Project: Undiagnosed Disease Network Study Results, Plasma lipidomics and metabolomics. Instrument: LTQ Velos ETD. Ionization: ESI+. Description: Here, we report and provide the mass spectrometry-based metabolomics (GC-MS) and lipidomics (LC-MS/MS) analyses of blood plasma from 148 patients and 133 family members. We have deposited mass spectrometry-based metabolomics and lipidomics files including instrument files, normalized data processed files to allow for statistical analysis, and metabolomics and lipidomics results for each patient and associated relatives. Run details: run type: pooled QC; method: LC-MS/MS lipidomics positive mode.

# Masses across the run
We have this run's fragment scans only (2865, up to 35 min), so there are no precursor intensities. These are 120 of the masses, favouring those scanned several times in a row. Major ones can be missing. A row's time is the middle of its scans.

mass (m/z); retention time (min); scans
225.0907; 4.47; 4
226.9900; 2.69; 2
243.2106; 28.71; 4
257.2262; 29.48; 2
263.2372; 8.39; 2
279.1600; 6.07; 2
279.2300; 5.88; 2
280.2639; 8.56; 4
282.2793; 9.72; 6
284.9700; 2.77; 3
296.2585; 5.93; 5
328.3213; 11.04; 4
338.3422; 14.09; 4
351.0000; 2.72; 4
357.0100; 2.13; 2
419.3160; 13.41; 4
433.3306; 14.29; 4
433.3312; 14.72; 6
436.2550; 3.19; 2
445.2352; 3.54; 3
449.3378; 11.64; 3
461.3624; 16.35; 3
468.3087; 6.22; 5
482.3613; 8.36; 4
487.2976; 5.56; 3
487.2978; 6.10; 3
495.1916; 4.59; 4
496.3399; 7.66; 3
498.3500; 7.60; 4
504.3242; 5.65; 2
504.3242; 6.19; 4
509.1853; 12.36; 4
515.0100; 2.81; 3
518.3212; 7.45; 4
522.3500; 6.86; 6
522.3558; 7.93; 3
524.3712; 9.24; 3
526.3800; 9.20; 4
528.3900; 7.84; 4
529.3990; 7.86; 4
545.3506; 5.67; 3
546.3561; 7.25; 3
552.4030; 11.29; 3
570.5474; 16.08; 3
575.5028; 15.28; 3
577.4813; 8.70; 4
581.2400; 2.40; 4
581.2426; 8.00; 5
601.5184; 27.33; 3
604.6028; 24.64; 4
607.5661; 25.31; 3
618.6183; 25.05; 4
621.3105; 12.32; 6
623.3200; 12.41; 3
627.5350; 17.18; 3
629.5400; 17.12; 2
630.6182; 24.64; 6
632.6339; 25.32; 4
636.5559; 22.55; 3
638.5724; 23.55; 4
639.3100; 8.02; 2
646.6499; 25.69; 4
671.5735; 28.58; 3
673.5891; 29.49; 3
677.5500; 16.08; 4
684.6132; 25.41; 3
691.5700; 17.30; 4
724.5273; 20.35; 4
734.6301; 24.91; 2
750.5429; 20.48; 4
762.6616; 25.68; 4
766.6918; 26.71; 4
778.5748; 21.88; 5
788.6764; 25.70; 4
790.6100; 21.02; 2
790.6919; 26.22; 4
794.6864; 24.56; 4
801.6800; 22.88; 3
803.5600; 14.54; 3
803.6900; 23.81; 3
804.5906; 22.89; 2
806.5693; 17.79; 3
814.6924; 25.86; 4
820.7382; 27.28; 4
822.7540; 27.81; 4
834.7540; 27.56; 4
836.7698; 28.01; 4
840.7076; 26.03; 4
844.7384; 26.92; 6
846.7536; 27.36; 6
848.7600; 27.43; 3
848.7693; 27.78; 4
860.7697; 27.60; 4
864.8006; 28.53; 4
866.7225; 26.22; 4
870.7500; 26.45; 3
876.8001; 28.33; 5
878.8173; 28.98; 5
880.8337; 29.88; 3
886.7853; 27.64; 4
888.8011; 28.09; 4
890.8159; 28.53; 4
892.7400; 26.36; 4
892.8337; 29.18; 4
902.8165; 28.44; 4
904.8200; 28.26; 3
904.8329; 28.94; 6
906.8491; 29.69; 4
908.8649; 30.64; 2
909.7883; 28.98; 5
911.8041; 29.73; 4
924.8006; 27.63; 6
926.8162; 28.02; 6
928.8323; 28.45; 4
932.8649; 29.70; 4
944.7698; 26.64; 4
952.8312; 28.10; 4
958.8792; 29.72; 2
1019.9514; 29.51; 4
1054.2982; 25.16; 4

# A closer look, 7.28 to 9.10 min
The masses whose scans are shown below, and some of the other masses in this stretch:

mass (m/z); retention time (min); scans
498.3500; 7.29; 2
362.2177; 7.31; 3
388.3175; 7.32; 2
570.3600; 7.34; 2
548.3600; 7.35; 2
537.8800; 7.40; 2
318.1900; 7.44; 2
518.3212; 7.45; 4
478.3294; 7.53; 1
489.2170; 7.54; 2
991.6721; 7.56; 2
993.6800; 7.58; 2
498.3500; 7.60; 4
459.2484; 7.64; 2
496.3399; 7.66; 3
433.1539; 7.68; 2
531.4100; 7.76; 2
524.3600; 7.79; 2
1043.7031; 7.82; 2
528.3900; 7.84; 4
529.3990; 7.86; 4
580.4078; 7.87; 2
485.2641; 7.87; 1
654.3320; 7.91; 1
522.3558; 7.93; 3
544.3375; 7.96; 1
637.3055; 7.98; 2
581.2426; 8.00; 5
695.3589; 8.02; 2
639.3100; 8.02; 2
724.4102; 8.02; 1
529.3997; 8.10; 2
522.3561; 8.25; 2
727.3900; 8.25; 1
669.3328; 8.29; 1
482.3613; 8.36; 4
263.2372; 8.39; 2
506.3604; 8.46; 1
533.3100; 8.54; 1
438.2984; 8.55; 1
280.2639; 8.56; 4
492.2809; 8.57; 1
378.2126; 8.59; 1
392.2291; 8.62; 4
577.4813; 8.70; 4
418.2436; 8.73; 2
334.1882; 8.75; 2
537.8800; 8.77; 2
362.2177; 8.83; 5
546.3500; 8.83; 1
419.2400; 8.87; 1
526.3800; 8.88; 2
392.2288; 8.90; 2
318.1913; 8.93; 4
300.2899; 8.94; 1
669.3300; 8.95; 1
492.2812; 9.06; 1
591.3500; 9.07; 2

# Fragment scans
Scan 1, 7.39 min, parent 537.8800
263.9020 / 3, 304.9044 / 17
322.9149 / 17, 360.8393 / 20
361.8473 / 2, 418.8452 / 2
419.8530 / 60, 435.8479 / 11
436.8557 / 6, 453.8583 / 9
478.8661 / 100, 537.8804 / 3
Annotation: Likely inorganic or metal-containing ion.

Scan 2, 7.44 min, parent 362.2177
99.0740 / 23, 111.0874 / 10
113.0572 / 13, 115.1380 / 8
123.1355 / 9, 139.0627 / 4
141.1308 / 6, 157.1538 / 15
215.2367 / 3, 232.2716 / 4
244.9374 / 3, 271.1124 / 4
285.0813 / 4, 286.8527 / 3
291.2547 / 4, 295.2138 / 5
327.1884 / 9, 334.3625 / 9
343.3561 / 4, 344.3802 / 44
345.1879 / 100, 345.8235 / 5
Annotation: The ion is C17H32NO7+. A better scan would help confirm this.

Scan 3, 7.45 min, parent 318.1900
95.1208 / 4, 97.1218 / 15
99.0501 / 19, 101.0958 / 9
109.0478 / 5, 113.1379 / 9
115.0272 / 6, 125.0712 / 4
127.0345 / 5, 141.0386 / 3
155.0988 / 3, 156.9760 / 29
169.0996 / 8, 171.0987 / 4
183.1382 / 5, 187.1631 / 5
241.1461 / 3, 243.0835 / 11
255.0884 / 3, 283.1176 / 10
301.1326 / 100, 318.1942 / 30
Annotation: The ion is C15H28NO6+. A better scan would help confirm this. Much of the strong signal is not assigned to this ion.

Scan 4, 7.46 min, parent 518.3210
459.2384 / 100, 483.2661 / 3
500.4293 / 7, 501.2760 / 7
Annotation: The ion is C24H50NNaO7P+. A better scan would help confirm this.

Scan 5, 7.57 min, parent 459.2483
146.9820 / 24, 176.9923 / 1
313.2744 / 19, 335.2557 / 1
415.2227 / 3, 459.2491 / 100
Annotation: Tentatively C=COP(=O)(O)OCC(O)COC(=O)CCCCCCCCCCCCCCC or a related isomer (C21H41O7P, [M+Na]+). Likely class: Glycerophospholipids.
Possible structures for C21H41O7P [M+Na]+ (probability):
  C=COP(=O)(O)OCC(O)COC(=O)CCCCCCCCCCCCCCC (0.25)
  CCCCCCCCCCCCCCCC(=O)OCC(O)COP1(=O)OCCO1 (in silico) (0.10)
  something else (0.65)
Annotated peaks:
  m/z 146.9820 C2H5NaO4P+
  m/z 313.2744 C19H37O3+
  m/z 459.2491 C21H41NaO7P+ precursor

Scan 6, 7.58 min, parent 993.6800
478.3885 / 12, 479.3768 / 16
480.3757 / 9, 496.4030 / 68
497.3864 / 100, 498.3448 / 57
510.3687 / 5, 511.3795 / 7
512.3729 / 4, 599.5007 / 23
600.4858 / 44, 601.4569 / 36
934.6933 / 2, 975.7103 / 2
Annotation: Tentative composition C48H101N2O14P2+. What was isolated is the M+2 isotope of that ion.

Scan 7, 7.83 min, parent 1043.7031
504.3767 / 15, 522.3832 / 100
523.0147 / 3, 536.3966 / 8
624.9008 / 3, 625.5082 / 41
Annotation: The ion is C52H105N2O14P2+. A better scan would help confirm this. Much of the strong signal is not assigned to this ion.

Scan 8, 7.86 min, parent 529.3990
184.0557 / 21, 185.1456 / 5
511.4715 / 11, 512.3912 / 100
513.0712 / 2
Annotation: Tentative composition C32H53N2O4+. A better scan would help confirm this. Much of the strong signal is not assigned to this ion.

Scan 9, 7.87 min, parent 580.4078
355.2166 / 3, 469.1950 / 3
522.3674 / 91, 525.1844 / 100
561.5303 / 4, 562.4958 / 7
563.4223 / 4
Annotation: Tentative composition C28H59N3O7P+. A better scan would help confirm this.

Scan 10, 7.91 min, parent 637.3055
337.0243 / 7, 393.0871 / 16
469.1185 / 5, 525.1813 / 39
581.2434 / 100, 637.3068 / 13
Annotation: Tentative composition C33H51O8P2+. Another ion of the same compound would help confirm this.
Annotated peaks:
  m/z 393.0871 C15H23O8P2+
  m/z 469.1185 C21H27O8P2+
  m/z 525.1813 C25H35O8P2+
  m/z 581.2434 C29H43O8P2+
  m/z 637.3068 C33H51O8P2+ precursor

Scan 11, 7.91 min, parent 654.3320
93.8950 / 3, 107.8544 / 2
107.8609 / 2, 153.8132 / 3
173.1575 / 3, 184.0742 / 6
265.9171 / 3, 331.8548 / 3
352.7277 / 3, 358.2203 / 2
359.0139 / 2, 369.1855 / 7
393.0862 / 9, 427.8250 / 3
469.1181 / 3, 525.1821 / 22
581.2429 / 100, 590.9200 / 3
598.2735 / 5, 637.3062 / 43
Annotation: Tentative composition C33H54NO8P2+.
Possible structures for C33H50O8P2 [M+NH4]+ (probability):
  CC(C)(C)c1ccc(OP2(=O)OCC3(CO2)COP(=O)(Oc2ccc(C(C)(C)C)cc2C(C)(C)C)OC3)c(C(C)(C)C)c1 (0.33)
  something else (0.67)
Annotated peaks:
  m/z 184.0742 C5H15NO4P+
  m/z 393.0862 C15H23O8P2+
  m/z 525.1821 C25H35O8P2+
  m/z 581.2429 C29H43O8P2+
  m/z 637.3062 C33H51O8P2+

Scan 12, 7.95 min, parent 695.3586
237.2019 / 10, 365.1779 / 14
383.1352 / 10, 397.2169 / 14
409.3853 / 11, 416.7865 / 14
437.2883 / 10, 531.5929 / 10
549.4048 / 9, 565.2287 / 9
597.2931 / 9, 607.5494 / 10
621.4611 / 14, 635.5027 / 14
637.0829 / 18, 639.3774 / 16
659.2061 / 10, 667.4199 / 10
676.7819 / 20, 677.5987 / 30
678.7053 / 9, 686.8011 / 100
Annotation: Tentative composition C35H57N2O8P2+. Another ion of the same compound would help confirm this.

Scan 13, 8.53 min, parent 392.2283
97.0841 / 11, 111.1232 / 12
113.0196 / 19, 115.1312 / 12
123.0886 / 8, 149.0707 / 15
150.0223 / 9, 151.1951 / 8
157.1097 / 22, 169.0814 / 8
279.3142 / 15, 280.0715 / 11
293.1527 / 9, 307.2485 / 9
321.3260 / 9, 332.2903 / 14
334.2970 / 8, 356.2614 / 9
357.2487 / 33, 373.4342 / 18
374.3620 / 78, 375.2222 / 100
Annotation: Tentative composition C18H34NO8+. A better scan would help confirm this.

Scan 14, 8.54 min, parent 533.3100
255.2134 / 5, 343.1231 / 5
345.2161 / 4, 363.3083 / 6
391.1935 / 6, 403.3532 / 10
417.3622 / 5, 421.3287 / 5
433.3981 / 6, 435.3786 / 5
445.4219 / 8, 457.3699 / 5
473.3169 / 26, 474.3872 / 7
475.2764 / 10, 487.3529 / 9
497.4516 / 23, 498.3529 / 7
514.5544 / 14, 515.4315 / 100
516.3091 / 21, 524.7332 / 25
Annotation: Tentative composition C28H46NaO8+. A better scan would help confirm this.

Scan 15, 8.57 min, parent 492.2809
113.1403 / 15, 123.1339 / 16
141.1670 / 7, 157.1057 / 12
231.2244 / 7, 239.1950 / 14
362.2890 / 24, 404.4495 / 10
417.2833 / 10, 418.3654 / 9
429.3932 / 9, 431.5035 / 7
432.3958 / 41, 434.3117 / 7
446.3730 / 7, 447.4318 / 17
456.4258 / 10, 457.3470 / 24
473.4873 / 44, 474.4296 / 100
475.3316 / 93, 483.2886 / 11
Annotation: Tentative composition C23H42NO10+. A better scan would help confirm this.

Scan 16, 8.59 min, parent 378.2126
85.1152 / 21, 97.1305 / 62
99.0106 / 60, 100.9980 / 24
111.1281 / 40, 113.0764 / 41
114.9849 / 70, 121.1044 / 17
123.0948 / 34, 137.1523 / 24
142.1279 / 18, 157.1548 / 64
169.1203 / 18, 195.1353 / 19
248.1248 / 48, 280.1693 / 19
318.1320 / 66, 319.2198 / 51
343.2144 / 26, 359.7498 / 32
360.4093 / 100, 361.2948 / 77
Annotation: Tentative composition C17H32NO8+. A better scan would help confirm this.

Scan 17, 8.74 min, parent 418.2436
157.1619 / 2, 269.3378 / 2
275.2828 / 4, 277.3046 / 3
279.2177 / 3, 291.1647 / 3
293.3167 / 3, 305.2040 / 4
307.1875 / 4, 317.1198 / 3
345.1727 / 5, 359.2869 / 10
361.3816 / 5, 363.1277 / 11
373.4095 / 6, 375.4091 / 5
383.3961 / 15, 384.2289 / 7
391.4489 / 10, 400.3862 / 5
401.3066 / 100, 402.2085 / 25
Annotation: Tentative composition C20H36NO8+. A better scan would help confirm this. Much of the strong signal is not assigned to this ion.

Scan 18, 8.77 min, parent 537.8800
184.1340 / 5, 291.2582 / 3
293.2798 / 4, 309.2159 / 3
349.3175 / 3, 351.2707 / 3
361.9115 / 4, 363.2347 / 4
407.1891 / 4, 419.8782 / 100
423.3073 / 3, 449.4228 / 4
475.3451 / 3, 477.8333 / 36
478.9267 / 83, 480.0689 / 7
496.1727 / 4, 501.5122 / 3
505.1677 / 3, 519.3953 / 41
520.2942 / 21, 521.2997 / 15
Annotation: Likely inorganic or metal-containing ion. A better scan would help confirm this.

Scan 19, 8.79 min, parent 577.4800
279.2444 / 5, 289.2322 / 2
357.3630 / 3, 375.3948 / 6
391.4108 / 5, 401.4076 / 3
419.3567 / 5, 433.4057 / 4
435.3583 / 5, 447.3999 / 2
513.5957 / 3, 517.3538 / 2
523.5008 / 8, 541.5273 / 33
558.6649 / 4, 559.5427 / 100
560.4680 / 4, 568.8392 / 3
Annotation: The ion is C36H65O5+. A better scan would help confirm this. Much of the strong signal is not assigned to this ion.

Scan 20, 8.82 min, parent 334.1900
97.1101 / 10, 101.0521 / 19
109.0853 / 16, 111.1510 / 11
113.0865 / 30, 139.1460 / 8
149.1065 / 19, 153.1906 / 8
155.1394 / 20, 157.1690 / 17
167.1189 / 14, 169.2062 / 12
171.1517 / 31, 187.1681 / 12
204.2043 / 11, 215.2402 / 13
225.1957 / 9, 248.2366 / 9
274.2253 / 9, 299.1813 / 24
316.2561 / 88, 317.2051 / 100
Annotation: Small ions: 167.1189 C9H15N2O+, 149.1065 C9H13N2+.

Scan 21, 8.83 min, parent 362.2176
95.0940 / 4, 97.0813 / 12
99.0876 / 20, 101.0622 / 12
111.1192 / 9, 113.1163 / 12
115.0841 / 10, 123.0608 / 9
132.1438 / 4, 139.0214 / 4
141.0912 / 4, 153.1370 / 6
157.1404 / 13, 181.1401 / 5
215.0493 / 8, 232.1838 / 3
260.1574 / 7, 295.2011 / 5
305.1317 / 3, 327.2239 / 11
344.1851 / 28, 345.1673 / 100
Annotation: The ion is C17H32NO7+. A better scan would help confirm this.

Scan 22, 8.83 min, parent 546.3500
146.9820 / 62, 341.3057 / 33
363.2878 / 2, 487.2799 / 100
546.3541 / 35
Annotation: A weak lead: LPC 18:0, C26H54NO7P, [M+Na]+.
Annotated peaks:
  m/z 146.9820 C2H5NaO4P+
  m/z 341.3057 C21H41O3+
  m/z 487.2799 C23H45NaO7P+
  m/z 546.3541 C26H54NNaO7P+ precursor

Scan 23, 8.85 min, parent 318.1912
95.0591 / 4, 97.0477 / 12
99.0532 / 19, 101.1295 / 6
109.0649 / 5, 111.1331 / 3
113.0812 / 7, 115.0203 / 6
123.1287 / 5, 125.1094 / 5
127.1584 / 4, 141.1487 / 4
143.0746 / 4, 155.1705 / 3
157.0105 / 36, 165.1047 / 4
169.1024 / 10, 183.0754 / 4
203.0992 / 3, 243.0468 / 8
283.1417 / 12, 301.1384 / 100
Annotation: The ion is C15H28NO6+. A better scan would help confirm this. Much of the strong signal is not assigned to this ion.

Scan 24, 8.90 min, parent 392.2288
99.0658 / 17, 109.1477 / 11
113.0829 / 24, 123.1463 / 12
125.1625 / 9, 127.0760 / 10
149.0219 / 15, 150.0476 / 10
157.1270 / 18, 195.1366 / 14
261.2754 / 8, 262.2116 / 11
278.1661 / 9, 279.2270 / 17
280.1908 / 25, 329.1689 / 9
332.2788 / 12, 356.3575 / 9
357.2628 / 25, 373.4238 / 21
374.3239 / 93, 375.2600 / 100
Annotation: Tentative composition C18H34NO8+. A better scan would help confirm this.

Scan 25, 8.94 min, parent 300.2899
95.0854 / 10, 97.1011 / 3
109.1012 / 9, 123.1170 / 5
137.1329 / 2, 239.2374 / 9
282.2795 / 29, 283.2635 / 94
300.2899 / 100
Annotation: Likely Palmitoylethanolamide, CCCCCCCCCCCCCCCC(=O)NCCO or a close isomer (C18H37NO2, [M+H]+).
Annotated peaks:
  m/z 95.0854 C7H11+
  m/z 109.1012 C8H13+
  m/z 123.1170 C9H15+
  m/z 239.2374 C16H31O+
  m/z 282.2795 C18H36NO+
  m/z 283.2635 C18H35O2+
  m/z 300.2899 C18H38NO2+ precursor

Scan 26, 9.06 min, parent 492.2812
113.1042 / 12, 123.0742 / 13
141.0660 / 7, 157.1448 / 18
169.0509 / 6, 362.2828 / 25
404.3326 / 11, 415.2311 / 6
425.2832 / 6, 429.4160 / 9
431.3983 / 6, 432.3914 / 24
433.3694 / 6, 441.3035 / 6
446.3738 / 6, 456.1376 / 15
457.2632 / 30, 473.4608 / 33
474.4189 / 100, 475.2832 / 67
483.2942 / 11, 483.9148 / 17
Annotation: Small ions: 157.1448 C7H17N4+, 141.0660 C6H9N2O2+.

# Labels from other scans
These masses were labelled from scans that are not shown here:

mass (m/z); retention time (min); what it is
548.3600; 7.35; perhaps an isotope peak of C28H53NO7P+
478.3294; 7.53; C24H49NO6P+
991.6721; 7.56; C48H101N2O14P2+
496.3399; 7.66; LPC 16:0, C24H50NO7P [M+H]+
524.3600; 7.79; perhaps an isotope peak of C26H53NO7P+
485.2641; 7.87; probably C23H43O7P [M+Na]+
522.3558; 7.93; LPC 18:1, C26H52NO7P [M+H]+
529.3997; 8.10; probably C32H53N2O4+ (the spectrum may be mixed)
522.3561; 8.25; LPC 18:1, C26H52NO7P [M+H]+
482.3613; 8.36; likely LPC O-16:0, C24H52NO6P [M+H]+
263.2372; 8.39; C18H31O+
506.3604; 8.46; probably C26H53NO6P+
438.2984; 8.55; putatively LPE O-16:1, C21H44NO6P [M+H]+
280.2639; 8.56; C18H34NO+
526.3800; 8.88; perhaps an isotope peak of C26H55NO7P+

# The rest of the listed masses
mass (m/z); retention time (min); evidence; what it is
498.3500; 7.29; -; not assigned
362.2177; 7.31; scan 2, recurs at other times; probably C17H32NO7+ (perhaps background, or a peak's tail)
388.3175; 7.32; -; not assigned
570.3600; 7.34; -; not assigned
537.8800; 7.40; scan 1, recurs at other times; probably an inorganic or metal-containing ion (perhaps background, or a peak's tail)
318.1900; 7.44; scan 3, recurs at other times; probably C15H28NO6+ (the spectrum may be mixed) (perhaps background, or a peak's tail)
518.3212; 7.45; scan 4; probably C24H50NNaO7P+
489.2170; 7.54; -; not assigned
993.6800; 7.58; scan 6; perhaps an isotope peak of C48H101N2O14P2+
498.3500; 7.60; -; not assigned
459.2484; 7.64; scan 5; tentatively C=COP(=O)(O)OCC(O)COC(=O)CCCCCCCCCCCCCCC or an isomer, C21H41O7P [M+Na]+
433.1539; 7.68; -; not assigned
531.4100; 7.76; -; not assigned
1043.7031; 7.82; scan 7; probably C52H105N2O14P2+ (the spectrum may be mixed)
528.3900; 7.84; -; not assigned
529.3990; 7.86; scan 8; tentatively C32H53N2O4+ (the spectrum may be mixed)
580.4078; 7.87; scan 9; tentatively C28H59N3O7P+
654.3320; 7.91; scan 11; tentatively C33H54NO8P2+
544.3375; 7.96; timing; probably [M+Na]+ of the molecule that gives 522.3558 (LPC 18:1)
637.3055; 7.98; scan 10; tentatively C33H51O8P2+
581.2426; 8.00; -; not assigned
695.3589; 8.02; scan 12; tentatively C35H57N2O8P2+
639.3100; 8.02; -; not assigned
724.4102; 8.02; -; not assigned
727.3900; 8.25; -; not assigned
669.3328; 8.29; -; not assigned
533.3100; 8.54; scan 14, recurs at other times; tentatively C28H46NaO8+ (perhaps background, or a peak's tail)
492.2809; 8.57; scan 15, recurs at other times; tentatively C23H42NO10+ (perhaps background, or a peak's tail)
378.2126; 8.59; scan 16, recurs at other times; tentatively C17H32NO8+ (perhaps background, or a peak's tail)
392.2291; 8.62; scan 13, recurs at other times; tentatively C18H34NO8+ (perhaps background, or a peak's tail)
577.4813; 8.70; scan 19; probably C36H65O5+ (the spectrum may be mixed)
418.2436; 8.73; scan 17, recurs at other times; tentatively C20H36NO8+ (the spectrum may be mixed) (perhaps background, or a peak's tail)
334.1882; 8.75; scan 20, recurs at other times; not assigned (perhaps background, or a peak's tail)
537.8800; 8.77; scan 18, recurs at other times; probably an inorganic or metal-containing ion (perhaps background, or a peak's tail)
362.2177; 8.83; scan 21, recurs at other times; probably C17H32NO7+ (perhaps background, or a peak's tail)
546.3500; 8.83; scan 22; tentatively LPC 18:0, C26H54NO7P [M+Na]+
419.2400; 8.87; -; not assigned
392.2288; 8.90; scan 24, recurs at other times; tentatively C18H34NO8+ (perhaps background, or a peak's tail)
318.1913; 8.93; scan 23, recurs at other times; probably C15H28NO6+ (the spectrum may be mixed) (perhaps background, or a peak's tail)
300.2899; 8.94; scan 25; likely Palmitoylethanolamide or an isomer, C18H37NO2 [M+H]+
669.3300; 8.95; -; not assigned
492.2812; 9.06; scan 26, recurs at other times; not assigned (perhaps background, or a peak's tail)
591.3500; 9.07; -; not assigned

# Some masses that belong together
- At 7.93 min, 2 masses probably come from one molecule, LPC 18:1 (C26H52NO7P): 522.3558 [M+H]+ and 544.3375 [M+Na]+.